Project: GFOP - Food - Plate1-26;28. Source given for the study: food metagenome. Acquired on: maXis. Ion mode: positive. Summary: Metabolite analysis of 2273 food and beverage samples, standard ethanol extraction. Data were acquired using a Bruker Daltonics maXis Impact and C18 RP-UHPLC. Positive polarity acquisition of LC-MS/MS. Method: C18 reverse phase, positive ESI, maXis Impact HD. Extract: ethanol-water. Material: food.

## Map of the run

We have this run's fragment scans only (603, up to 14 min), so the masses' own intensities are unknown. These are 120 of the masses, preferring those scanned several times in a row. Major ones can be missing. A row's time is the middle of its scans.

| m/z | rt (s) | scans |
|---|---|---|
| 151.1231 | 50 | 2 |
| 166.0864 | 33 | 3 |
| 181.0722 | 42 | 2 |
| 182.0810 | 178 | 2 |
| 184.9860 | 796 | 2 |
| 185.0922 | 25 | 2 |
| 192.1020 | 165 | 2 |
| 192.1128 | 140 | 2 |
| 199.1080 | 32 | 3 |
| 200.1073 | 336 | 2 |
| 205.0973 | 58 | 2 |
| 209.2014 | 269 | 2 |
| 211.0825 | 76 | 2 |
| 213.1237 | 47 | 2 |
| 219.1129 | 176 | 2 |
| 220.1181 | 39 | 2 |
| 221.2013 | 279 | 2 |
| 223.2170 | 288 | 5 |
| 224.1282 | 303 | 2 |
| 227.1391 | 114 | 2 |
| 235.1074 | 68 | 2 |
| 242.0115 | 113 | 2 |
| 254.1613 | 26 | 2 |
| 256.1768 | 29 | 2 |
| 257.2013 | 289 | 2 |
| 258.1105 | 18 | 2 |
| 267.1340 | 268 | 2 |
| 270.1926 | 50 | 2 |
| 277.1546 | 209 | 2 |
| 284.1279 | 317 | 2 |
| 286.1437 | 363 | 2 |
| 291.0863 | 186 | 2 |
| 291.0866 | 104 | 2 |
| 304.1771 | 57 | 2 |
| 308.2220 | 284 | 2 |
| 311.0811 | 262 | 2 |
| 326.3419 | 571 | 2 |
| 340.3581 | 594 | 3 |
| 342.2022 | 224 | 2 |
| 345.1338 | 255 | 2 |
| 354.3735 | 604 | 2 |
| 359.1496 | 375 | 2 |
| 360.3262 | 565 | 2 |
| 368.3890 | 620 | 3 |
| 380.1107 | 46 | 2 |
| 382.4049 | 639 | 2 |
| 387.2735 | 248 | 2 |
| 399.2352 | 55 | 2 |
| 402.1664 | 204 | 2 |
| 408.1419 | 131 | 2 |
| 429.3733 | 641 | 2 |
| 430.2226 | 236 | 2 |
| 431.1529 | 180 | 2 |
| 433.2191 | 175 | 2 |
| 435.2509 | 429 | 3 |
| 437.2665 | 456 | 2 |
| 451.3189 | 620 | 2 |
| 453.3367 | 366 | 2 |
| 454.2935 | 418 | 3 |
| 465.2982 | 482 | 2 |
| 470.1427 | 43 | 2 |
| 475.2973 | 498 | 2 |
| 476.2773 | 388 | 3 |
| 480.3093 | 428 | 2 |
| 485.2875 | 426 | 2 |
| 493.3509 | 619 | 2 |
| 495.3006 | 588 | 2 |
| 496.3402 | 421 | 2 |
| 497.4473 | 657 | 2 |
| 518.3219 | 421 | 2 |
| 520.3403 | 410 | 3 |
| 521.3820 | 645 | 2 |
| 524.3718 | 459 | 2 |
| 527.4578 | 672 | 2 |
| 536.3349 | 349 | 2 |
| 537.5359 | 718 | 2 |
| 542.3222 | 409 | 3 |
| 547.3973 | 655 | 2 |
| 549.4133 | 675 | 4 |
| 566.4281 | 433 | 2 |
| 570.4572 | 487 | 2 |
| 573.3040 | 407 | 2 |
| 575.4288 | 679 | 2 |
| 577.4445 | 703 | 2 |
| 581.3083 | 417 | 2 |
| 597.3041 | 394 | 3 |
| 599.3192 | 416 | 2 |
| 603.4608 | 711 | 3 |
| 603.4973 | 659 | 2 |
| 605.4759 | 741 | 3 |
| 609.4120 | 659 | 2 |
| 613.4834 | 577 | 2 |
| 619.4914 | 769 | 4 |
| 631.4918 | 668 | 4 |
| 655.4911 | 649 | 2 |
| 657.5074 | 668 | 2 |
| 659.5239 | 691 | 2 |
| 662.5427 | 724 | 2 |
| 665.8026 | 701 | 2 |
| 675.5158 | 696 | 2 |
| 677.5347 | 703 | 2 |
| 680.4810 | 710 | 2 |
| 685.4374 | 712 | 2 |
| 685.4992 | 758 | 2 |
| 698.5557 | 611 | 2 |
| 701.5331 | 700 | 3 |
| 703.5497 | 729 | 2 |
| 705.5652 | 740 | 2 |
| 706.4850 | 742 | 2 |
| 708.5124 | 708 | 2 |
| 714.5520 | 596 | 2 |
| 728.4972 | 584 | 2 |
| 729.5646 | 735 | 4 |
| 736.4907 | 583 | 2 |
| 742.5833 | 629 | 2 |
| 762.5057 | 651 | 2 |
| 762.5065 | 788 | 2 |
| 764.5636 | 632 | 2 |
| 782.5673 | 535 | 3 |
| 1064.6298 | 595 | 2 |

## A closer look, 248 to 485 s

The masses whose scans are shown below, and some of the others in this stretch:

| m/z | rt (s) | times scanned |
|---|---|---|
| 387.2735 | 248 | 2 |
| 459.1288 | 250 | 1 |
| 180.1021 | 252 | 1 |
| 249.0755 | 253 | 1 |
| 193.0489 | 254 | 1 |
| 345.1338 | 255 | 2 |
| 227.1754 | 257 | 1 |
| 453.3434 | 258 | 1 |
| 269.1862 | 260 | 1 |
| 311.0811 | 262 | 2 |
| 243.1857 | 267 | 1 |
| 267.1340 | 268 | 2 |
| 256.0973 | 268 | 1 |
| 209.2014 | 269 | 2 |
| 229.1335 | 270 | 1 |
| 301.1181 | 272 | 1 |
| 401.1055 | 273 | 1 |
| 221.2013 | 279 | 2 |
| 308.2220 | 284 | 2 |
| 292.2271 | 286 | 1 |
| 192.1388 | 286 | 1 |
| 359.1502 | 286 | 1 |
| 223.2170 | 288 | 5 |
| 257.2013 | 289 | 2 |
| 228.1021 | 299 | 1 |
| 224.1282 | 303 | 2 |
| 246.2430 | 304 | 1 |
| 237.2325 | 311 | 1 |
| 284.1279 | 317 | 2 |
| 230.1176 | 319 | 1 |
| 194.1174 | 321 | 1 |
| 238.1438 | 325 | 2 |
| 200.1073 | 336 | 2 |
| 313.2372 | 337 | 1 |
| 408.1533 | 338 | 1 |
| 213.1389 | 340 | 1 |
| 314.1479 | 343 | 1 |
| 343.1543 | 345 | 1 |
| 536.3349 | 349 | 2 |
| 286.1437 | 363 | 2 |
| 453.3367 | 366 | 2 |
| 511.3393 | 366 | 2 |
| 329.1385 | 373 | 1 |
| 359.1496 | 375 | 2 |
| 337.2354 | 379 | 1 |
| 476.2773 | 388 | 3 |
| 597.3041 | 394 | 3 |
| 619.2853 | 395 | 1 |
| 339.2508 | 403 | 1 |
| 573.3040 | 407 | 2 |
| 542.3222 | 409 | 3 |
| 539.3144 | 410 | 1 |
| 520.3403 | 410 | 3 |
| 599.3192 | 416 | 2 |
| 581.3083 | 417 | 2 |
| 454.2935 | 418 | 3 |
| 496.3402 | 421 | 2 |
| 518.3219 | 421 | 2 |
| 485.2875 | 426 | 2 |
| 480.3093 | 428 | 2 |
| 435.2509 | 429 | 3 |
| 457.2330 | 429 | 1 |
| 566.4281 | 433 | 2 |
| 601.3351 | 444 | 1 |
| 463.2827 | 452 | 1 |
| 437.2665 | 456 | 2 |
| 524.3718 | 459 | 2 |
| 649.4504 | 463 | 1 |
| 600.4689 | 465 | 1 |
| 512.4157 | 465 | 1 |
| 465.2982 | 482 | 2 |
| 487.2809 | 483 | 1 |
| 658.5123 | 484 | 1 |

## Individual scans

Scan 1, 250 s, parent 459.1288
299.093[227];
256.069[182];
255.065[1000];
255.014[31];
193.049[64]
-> Ion C23H23O10+, likely [M+H]+ of C23H22O10; structure open. Estimated probability 0.71.
Candidates, with the chance of each: CC(=O)OCC1OC(Oc2cc(O)c3c(=O)cc(-c4ccccc4)oc3c2)C(O)C(O)C1O as [M+H]+ (11%); CC(=O)OCC1OC(Oc2cc3ccc(O)cc3[o+]c2-c2ccc(O)cc2)C(O)C(O)C1O as [M]+ (6%); not listed (83%)
Annotated peaks: 299.093 = C17H15O5+; 255.065 = C15H11O4+

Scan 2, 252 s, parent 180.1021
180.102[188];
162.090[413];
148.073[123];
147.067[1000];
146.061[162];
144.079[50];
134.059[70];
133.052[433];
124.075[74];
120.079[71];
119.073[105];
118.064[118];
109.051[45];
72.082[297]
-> Ion formula probably C10H14NO2+. Possibly formed in the source.

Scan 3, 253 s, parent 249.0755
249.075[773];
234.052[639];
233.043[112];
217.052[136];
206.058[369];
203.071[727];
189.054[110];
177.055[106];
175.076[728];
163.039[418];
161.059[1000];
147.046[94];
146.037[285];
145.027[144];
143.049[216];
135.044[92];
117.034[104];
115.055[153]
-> Ion C13H13O5+, likely [M+H]+ of C13H12O5; structure open. Estimated probability 0.99.
Annotated peaks: 249.075 = C13H13O5+ (precursor); 234.052 = C12H10O5+•; 206.058 = C11H10O4+•; 203.071 = C12H11O3+ (CH2O2 lost); 189.054 = C11H9O3+ (C2H4O2 lost); 177.055 = C10H9O3+ (C3H4O2 lost); 175.076 = C11H11O2+ (C2H2O3 lost); 163.039 = C9H7O3+ (C4H6O2 lost); 161.059 = C10H9O2+ (C3H4O3 lost); 146.037 = C9H6O2+•; 143.049 = C10H7O+; 135.044 = C8H7O2+; 117.034 = C8H5O+; 115.055 = C9H7+

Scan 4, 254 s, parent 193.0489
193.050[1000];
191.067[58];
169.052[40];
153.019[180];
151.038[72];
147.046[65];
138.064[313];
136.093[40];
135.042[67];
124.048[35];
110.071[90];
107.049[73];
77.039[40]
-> Ion formula probably C10H9O4+. This scan alone may not settle the call.

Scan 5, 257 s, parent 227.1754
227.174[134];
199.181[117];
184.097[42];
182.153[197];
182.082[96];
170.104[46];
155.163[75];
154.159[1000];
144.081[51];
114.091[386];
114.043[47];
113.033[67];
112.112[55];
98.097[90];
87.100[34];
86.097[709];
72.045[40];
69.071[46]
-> Ion C12H23N2O2+, likely [M+H]+ of C12H22N2O2; structure open. Estimated probability 0.96. Likely class: Carboxylic acids and derivatives.
Candidates for C12H22N2O2 [M+H]+, with the chance of each: Cyclo(L-leucyl-leucyl), CC(C)CC1NC(=O)C(CC(C)C)NC1=O (51%); Cyclo-(Leu-Ile), CCC(C)C1N=C(O)C(CC(C)C)N=C1O (4%); not listed (45%)
Annotated peaks: 227.174 = C12H23N2O2+ (precursor); 199.181 = C11H23N2O+ (CO lost); 154.159 = C10H20N+ (C2H3NO2 lost); 114.091 = C6H12NO+; 112.112 = C7H14N+; 98.097 = C6H12N+; 86.097 = C5H12N+; 72.045 = C3H6NO+; 69.071 = C5H9+

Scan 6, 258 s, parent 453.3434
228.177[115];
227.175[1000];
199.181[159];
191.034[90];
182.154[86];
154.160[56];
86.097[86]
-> Elutes with scan 5, and the two masses fit one molecule, C12H22N2O2, as [M+H]+ there and [2M+H]+ here. So this ion is probably C24H45N4O4+.
Annotated peaks: 227.175 = C12H23N2O2+; 199.181 = C11H23N2O+; 191.034 = C10H7O4+; 182.154 = C11H20NO+; 154.160 = C10H20N+; 86.097 = C5H12N+

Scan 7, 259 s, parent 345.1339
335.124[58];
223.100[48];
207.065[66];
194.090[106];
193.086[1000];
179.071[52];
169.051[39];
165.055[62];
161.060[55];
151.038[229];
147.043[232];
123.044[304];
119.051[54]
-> Ion C19H21O6+, likely [M+H]+ of C19H20O6; structure open. Estimated probability 0.81.
Annotated peaks: 207.065 = C11H11O4+; 193.086 = C11H13O3+; 179.071 = C10H11O3+; 165.055 = C9H9O3+; 161.060 = C10H9O2+; 151.038 = C8H7O3+; 147.043 = C9H7O2+; 123.044 = C7H7O2+

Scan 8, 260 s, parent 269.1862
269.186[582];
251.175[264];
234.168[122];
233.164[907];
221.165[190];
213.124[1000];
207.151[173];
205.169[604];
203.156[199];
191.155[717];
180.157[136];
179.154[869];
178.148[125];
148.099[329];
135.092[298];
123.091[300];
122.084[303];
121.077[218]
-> Ion C14H25N2O3+, likely [M+H]+ of C14H24N2O3; structure open. Estimated probability 0.99. Likely class: Diazines.
Annotated peaks: 269.186 = C14H25N2O3+ (precursor); 251.175 = C14H23N2O2+ (H2O lost); 221.165 = C13H21N2O+ (CH4O2 lost); 213.124 = C10H17N2O3+ (C4H8 lost); 191.155 = C12H19N2+ (C2H6O3 lost); 179.154 = C11H19N2+ (C3H6O3 lost); 148.099 = C9H12N2+•; 135.092 = C8H11N2+; 123.091 = C7H11N2+; 122.084 = C7H10N2+•; 121.077 = C7H9N2+

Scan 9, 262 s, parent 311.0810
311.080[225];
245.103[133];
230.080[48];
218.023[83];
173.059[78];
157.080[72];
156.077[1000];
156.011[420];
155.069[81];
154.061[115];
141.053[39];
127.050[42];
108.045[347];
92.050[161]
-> Likely Sulfadimethoxine, COc1cc(NS(=O)(=O)c2ccc(N)cc2)nc(OC)n1 (C12H14N4O4S, [M+H]+). Estimated probability 0.79. Likely class: Benzene and substituted derivatives.
Candidates for C12H14N4O4S [M+H]+, with the chance of each: Sulfadimethoxine, COc1cc(NS(=O)(=O)c2ccc(N)cc2)nc(OC)n1 (79%); sulphamoprine, COc1cc(OC)nc(NS(=O)(=O)c2ccc(N)cc2)n1 (9%); Sulfadoxine, COc1ncnc(NS(=O)(=O)c2ccc(N)cc2)c1OC (5%); not listed (7%)
Annotated peaks: 311.080 = C12H15N4O4S+ (precursor); 245.103 = C12H13N4O2+ (H2O2S lost); 218.023 = C6H8N3O4S+ (piece *S(=O)(=O)Nc1cc(OC)nc(OC)n1); 156.077 = C6H10N3O2+ (piece *Nc1cc(OC)nc(OC)n1); 156.011 = C6H6NO2S+ (piece *S(=O)(=O)c1ccc(N)cc1); 154.061 = C6H8N3O2+ (piece *Nc1cc(OC)nc(OC)n1); 127.050 = C5H7N2O2+; 108.045 = C6H6NO+; 92.050 = C6H6N+ (piece *c1ccc(N)cc1)

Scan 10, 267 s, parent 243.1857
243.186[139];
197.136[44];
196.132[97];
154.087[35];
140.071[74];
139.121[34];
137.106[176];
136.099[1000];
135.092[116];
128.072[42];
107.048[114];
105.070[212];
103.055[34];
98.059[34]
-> Ion C16H23N2+, likely [M+H]+ of C16H22N2; structure open. Estimated probability 0.76.
Annotated peaks: 243.186 = C16H23N2+ (precursor); 136.099 = C8H12N2+•; 135.092 = C8H11N2+; 105.070 = C8H9+

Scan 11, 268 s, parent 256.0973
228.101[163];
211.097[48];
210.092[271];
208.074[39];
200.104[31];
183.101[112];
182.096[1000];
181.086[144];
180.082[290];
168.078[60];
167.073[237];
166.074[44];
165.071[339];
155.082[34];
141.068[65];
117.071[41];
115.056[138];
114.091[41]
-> [M+H]+ of C15H13NO3; best candidate, uncertain: O=Cc1ccc2n1C(Cc1ccccc1)C(=O)OC2. Estimated probability 0.55.
Candidates for C15H13NO3 [M+H]+, with the chance of each: O=Cc1ccc2n1C(Cc1ccccc1)C(=O)OC2 (55%); O=C(O)Cc1cc2c([nH]1)C(=O)c1ccccc1CC2 (4%); not listed (41%)
Annotated peaks: 210.092 = C14H12NO+ (CH2O2 lost); 182.096 = C13H12N+ (C2H2O3 lost); 180.082 = C13H10N+ (C2H4O3 lost); 167.073 = C12H9N+•; 165.071 = C13H9+ (C2H5NO3 lost)

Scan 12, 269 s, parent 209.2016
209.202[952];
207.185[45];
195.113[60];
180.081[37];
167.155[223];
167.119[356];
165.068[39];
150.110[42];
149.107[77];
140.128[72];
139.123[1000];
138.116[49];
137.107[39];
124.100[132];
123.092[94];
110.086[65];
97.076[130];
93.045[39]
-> Ion C13H25N2+, likely [M+H]+ of C13H24N2; structure open. Estimated probability 0.79.
Annotated peaks: 209.202 = C13H25N2+ (precursor); 167.155 = C10H19N2+ (C3H6 lost); 139.123 = C8H15N2+ (C5H10 lost); 123.092 = C7H11N2+ (C6H14 lost); 97.076 = C5H9N2+

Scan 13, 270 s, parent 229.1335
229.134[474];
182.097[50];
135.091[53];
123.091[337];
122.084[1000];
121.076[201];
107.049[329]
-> Ion C14H17N2O+, likely [M+H]+ of C14H16N2O; structure open. Estimated probability 1.00.
Annotated peaks: 229.134 = C14H17N2O+ (precursor); 182.097 = C13H12N+ (CH5NO lost); 135.091 = C8H11N2+ (C6H6O lost); 122.084 = C7H10N2+•; 121.076 = C7H9N2+; 107.049 = C7H7O+

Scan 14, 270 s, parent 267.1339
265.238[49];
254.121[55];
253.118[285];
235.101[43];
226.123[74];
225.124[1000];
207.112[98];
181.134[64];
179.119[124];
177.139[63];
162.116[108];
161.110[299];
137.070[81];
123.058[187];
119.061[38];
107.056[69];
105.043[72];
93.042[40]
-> Neutral losses: C2H2O to 225.124. Formula candidates: C13H19N2O4+, score 0.35.

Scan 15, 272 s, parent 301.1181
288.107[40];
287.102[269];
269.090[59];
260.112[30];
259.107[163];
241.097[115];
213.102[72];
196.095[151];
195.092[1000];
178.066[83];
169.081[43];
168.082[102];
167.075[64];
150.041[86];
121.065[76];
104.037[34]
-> Neutral losses: C2H2O to 259.107, C2H4O2 to 241.097. Formula candidates: C16H17N2O4+, score 0.52. If right, neutral C16H16N2O4, [M+H]+. Assuming C16H17N2O4+: assigned product ions: 259.107 C14H15N2O3+, 241.097 C14H13N2O2+, 213.102 C13H13N2O+, 195.092 C13H11N2+, 178.066 C13H8N+, 121.065 C8H9O+.

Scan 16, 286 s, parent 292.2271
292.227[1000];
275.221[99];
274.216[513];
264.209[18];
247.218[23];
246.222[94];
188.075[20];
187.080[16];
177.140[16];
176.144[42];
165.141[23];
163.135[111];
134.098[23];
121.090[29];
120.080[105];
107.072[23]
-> Ion C18H30NO2+, likely [M+H]+ of C18H29NO2; structure open. This scan alone may not settle the call. Estimated probability 0.91.
Annotated peaks: 292.227 = C18H30NO2+ (precursor); 274.216 = C18H28NO+ (H2O lost); 246.222 = C17H28N+ (CH2O2 lost); 176.144 = C12H18N+; 120.080 = C8H10N+

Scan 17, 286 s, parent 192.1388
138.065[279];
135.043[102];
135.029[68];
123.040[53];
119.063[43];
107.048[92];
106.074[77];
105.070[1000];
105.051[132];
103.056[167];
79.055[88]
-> Ion formula C12H18NO+; adduct and structure open. This scan alone may not settle the call. Estimated probability 0.98.
Annotated peaks: 105.070 = C8H9+ (C4H9NO lost)

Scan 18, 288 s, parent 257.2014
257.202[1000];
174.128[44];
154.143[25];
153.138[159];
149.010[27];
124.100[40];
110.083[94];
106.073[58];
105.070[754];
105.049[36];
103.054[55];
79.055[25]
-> Formula candidates: C17H25N2+, score 0.64. If right, neutral C17H24N2, [M+H]+. Assuming C17H25N2+: fragment formulas: 174.128 C12H16N+, 153.138 C9H17N2+, 105.070 C8H9+, 103.054 C8H7+.

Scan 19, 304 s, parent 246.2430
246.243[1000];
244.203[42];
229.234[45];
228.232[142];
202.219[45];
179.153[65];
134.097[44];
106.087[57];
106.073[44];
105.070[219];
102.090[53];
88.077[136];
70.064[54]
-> Ion formula C14H32NO2+; adduct and structure open.

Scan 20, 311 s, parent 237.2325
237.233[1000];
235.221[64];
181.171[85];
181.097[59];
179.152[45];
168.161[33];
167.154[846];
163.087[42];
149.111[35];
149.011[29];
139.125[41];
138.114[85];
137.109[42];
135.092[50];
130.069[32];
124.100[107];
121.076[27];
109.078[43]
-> Neutral losses: C4H8 to 181.171. By mass alone: 167.154 C10H19N2+. Formula candidates: C15H29N2+, score 0.20.

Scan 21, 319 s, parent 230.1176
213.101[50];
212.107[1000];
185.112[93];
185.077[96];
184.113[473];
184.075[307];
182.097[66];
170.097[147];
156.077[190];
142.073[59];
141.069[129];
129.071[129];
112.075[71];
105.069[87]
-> Neutral losses: H2O to 212.107, CH2O2 to 184.113, C2H6O to 184.075, C2H4O2 to 170.097. By mass alone: 129.071 C10H9+, 105.069 C8H9+.

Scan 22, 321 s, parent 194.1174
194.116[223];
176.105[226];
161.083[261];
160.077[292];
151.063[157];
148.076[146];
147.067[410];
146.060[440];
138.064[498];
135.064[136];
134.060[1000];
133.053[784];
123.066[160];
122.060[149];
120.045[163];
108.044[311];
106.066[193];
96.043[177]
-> Ion C11H16NO2+, likely [M+H]+ of C11H15NO2; structure open. Estimated probability 0.99.
Annotated peaks: 161.083 = C10H11NO+•; 160.077 = C10H10NO+; 151.063 = C8H9NO2+•; 148.076 = C9H10NO+ (C2H6O lost); 147.067 = C9H9NO+•; 146.060 = C9H8NO+; 134.060 = C8H8NO+ (C3H8O lost); 133.053 = C8H7NO+•; 122.060 = C7H8NO+ (C4H8O lost); 120.045 = C7H6NO+ (C4H10O lost); 108.044 = C6H6NO+ (C5H10O lost); 106.066 = C7H8N+ (C4H8O2 lost)

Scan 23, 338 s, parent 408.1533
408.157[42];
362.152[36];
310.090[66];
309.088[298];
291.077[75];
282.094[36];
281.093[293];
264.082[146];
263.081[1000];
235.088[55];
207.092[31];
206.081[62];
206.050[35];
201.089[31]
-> Ion C22H22N3O5+, likely [M+H]+ of C22H21N3O5; structure open.

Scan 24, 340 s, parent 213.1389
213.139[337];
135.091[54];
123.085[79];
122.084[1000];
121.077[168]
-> Ion C14H17N2+, likely [M+H]+ of C14H16N2; structure open. Estimated probability 1.00.
Candidates for C14H16N2 [M+H]+, with the chance of each: 3,5-dimethyl-2-(2-phenylethyl)pyrazine, Cc1cnc(CCc2ccccc2)c(C)n1 (9%); 2,5-dimethyl-3-(2-phenylethyl)pyrazine, Cc1cnc(C)c(CCc2ccccc2)n1 (in silico) (3%); not listed (88%)
Annotated peaks: 213.139 = C14H17N2+ (precursor); 122.084 = C7H10N2+•; 121.077 = C7H9N2+ (C7H8 lost)

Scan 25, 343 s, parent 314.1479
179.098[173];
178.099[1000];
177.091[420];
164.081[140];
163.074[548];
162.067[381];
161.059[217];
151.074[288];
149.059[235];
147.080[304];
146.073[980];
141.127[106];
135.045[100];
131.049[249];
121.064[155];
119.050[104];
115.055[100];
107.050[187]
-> By mass alone: 115.055 C9H7+, 107.050 C7H7O+.

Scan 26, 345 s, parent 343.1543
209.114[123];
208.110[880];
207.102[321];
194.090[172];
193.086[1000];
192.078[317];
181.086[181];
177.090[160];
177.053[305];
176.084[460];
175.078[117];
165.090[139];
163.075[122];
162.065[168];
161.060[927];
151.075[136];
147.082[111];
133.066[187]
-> Ion formula C20H23O5+; adduct and structure open. Estimated probability 0.98.
Annotated peaks: 208.110 = C12H16O3+•; 207.102 = C12H15O3+; 193.086 = C11H13O3+; 192.078 = C11H12O3+•; 181.086 = C10H13O3+; 176.084 = C11H12O2+•; 165.090 = C10H13O2+; 163.075 = C10H11O2+; 161.060 = C10H9O2+; 151.075 = C9H11O2+; 147.082 = C10H11O+; 133.066 = C9H9O+

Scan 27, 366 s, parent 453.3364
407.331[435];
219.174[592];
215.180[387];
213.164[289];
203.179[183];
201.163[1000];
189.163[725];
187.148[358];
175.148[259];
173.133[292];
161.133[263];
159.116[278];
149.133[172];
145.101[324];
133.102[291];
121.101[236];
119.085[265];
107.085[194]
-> Ion formula C30H45O3+; adduct and structure open. Estimated probability 1.00. Likely class: Prenol lipids.
Annotated peaks: 407.331 = C29H43O+ (CH2O2 lost); 219.174 = C15H23O+; 215.180 = C16H23+; 213.164 = C16H21+; 201.163 = C15H21+; 189.163 = C14H21+; 187.148 = C14H19+; 175.148 = C13H19+; 173.133 = C13H17+; 161.133 = C12H17+; 149.133 = C11H17+; 145.101 = C11H13+; 133.102 = C10H13+; 121.101 = C9H13+; 119.085 = C9H11+; 107.085 = C8H11+

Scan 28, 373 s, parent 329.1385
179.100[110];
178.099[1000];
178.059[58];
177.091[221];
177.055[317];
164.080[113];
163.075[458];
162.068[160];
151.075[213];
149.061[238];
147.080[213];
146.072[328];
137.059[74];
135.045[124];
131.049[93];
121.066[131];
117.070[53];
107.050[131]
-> Ion formula C19H21O5+; adduct and structure open. Estimated probability 0.99.
Candidates, with the chance of each: Kadsurenin M, COc1ccc(C2Oc3c(OC)cc(C=O)cc3C2C)cc1OC as [M+H]+ (5%); COc1ccc(C2Oc3cc(C(C)=O)ccc3OC2C)cc1OC as [M+H]+ (in silico) (4%); COc1ccc(C(O)C(C)Oc2ccc(C=O)cc2OC)cc1OC as [M+H-H2O]+ (in silico) (3%); not listed (88%)
Annotated peaks: 178.099 = C11H14O2+•; 177.091 = C11H13O2+; 177.055 = C10H9O3+; 163.075 = C10H11O2+; 162.068 = C10H10O2+•; 151.075 = C9H11O2+; 149.061 = C9H9O2+; 147.080 = C10H11O+; 146.072 = C10H10O+•; 137.059 = C8H9O2+; 135.045 = C8H7O2+; 131.049 = C9H7O+; 117.070 = C9H9+; 107.050 = C7H7O+

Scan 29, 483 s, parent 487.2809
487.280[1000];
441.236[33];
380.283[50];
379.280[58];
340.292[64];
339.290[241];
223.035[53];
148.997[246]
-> Ion C23H45NaO7P+, likely [M+Na]+ of C23H45O7P; structure open. Estimated probability 0.95. Likely class: Glycerophospholipids.
Candidates for C23H45O7P [M+Na]+, with the chance of each: CCCCCCCCC=CCCCCCCCC(=O)OCC(O)COP(=O)(O)OCC (45%); CCCCCCCCC=CCCCCCCCC(=O)OCC(O)COP(=O)(OC)OC (25%); not listed (30%)
Annotated peaks: 487.280 = C23H45NaO7P+ (precursor); 339.290 = C21H39O3+; 223.035 = C5H13NaO6P+; 148.997 = C2H7NaO4P+

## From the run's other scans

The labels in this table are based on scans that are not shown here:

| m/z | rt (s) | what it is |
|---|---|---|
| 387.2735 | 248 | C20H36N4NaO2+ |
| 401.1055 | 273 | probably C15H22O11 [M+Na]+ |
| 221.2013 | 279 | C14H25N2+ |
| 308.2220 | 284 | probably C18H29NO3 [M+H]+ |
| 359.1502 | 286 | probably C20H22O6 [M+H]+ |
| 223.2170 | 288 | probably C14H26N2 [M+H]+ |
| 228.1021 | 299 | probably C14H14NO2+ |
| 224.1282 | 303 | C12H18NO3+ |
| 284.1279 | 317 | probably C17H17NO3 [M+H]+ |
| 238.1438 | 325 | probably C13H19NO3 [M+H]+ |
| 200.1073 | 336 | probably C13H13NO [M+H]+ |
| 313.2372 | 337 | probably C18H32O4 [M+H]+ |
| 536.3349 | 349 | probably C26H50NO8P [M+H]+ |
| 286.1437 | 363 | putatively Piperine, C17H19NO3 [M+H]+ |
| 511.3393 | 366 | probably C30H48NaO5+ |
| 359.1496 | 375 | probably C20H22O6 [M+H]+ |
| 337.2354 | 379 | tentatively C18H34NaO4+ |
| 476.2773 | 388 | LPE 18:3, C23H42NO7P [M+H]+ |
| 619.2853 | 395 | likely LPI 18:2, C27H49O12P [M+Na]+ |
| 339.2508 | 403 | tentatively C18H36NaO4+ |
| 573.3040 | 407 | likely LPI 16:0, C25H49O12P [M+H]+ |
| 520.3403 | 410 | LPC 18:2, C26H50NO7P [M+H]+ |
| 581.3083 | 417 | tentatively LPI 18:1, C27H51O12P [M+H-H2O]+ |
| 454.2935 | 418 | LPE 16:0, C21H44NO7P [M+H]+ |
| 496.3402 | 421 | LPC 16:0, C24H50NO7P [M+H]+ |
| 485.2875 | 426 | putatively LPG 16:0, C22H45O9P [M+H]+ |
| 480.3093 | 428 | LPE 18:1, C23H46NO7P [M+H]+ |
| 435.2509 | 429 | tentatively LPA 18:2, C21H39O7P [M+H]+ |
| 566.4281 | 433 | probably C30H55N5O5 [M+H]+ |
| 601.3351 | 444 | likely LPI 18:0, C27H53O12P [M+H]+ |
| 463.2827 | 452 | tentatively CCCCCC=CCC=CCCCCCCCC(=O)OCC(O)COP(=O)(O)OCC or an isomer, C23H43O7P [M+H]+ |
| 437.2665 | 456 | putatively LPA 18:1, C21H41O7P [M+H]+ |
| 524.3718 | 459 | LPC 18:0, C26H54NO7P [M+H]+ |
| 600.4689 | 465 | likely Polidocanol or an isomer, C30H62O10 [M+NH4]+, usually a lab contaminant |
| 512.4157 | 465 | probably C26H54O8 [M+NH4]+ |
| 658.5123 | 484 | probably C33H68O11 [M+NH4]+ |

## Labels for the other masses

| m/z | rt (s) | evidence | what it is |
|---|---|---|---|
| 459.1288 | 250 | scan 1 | probably C23H22O10 [M+H]+ |
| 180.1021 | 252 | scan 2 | tentatively C10H14NO2+ |
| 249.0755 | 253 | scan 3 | probably C13H12O5 [M+H]+ |
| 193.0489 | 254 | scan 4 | tentatively C10H9O4+ |
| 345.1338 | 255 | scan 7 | probably C19H20O6 [M+H]+ |
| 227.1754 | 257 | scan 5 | probably C12H22N2O2 [M+H]+ |
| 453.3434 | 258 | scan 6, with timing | probably [2M+H]+ of the molecule that gives 227.1754 (C12H22N2O2) |
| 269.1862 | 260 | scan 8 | probably C14H24N2O3 [M+H]+ |
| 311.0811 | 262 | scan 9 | likely Sulfadimethoxine, C12H14N4O4S [M+H]+, often an added standard |
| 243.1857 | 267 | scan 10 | probably C16H22N2 [M+H]+ |
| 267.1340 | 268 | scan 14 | not assigned |
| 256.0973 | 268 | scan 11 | tentatively O=Cc1ccc2n1C(Cc1ccccc1)C(=O)OC2, C15H13NO3 [M+H]+ |
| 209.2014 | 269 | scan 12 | probably C13H24N2 [M+H]+ |
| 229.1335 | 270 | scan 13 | probably C14H16N2O [M+H]+ |
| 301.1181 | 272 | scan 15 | not assigned |
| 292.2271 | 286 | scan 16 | probably C18H29NO2 [M+H]+ |
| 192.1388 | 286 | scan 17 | probably C12H18NO+ |
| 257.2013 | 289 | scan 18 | not assigned |
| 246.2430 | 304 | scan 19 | probably C14H32NO2+ |
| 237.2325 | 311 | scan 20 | not assigned |
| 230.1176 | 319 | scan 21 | not assigned |
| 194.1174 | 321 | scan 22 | probably C11H15NO2 [M+H]+ |
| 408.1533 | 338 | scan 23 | probably C22H21N3O5 [M+H]+ |
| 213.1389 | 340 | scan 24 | probably C14H16N2 [M+H]+ |
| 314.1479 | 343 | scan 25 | not assigned |
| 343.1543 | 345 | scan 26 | C20H23O5+ |
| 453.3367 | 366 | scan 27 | C30H45O3+ |
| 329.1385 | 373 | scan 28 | C19H21O5+ |
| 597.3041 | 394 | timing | probably [M+H]+ of the molecule that gives 619.2853 (likely LPI 18:2) |
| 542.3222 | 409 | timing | probably [M+Na]+ of the molecule that gives 520.3403 (LPC 18:2) |
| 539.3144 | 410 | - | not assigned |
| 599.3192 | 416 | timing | probably [M+H]+ of the molecule that gives 581.3083 (tentatively LPI 18:1) |
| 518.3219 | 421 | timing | probably [M+Na]+ of the molecule that gives 496.3402 (LPC 16:0) |
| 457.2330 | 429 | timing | probably [M+Na]+ of the molecule that gives 435.2509 (tentatively LPA 18:2) |
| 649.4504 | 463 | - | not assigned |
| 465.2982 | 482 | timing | probably [M+H]+ of the molecule that gives 487.2809 (C23H45O7P) |
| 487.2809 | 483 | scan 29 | probably C23H45O7P [M+Na]+ |

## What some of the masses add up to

- At 257 s, 2 masses probably come from one molecule, C12H22N2O2: 227.1754 [M+H]+ and 453.3434 [2M+H]+.
- At 395 s, 2 masses probably come from one molecule, likely LPI 18:2 (C27H49O12P): 619.2853 [M+Na]+ and 597.3041 [M+H]+.
- At 410 s, 2 masses probably come from one molecule, LPC 18:2 (C26H50NO7P): 520.3403 [M+H]+ and 542.3222 [M+Na]+.
- At 417 s, 2 masses probably come from one molecule, tentatively LPI 18:1 (C27H51O12P): 581.3083 [M+H-H2O]+ and 599.3192 [M+H]+.
- At 421 s, 2 masses probably come from one molecule, LPC 16:0 (C24H50NO7P): 496.3402 [M+H]+ and 518.3219 [M+Na]+.
- At 429 s, 2 masses probably come from one molecule, tentatively LPA 18:2 (C21H39O7P): 435.2509 [M+H]+ and 457.2330 [M+Na]+.
- At 483 s, 2 masses probably come from one molecule, C23H45O7P: 487.2809 [M+Na]+ and 465.2982 [M+H]+.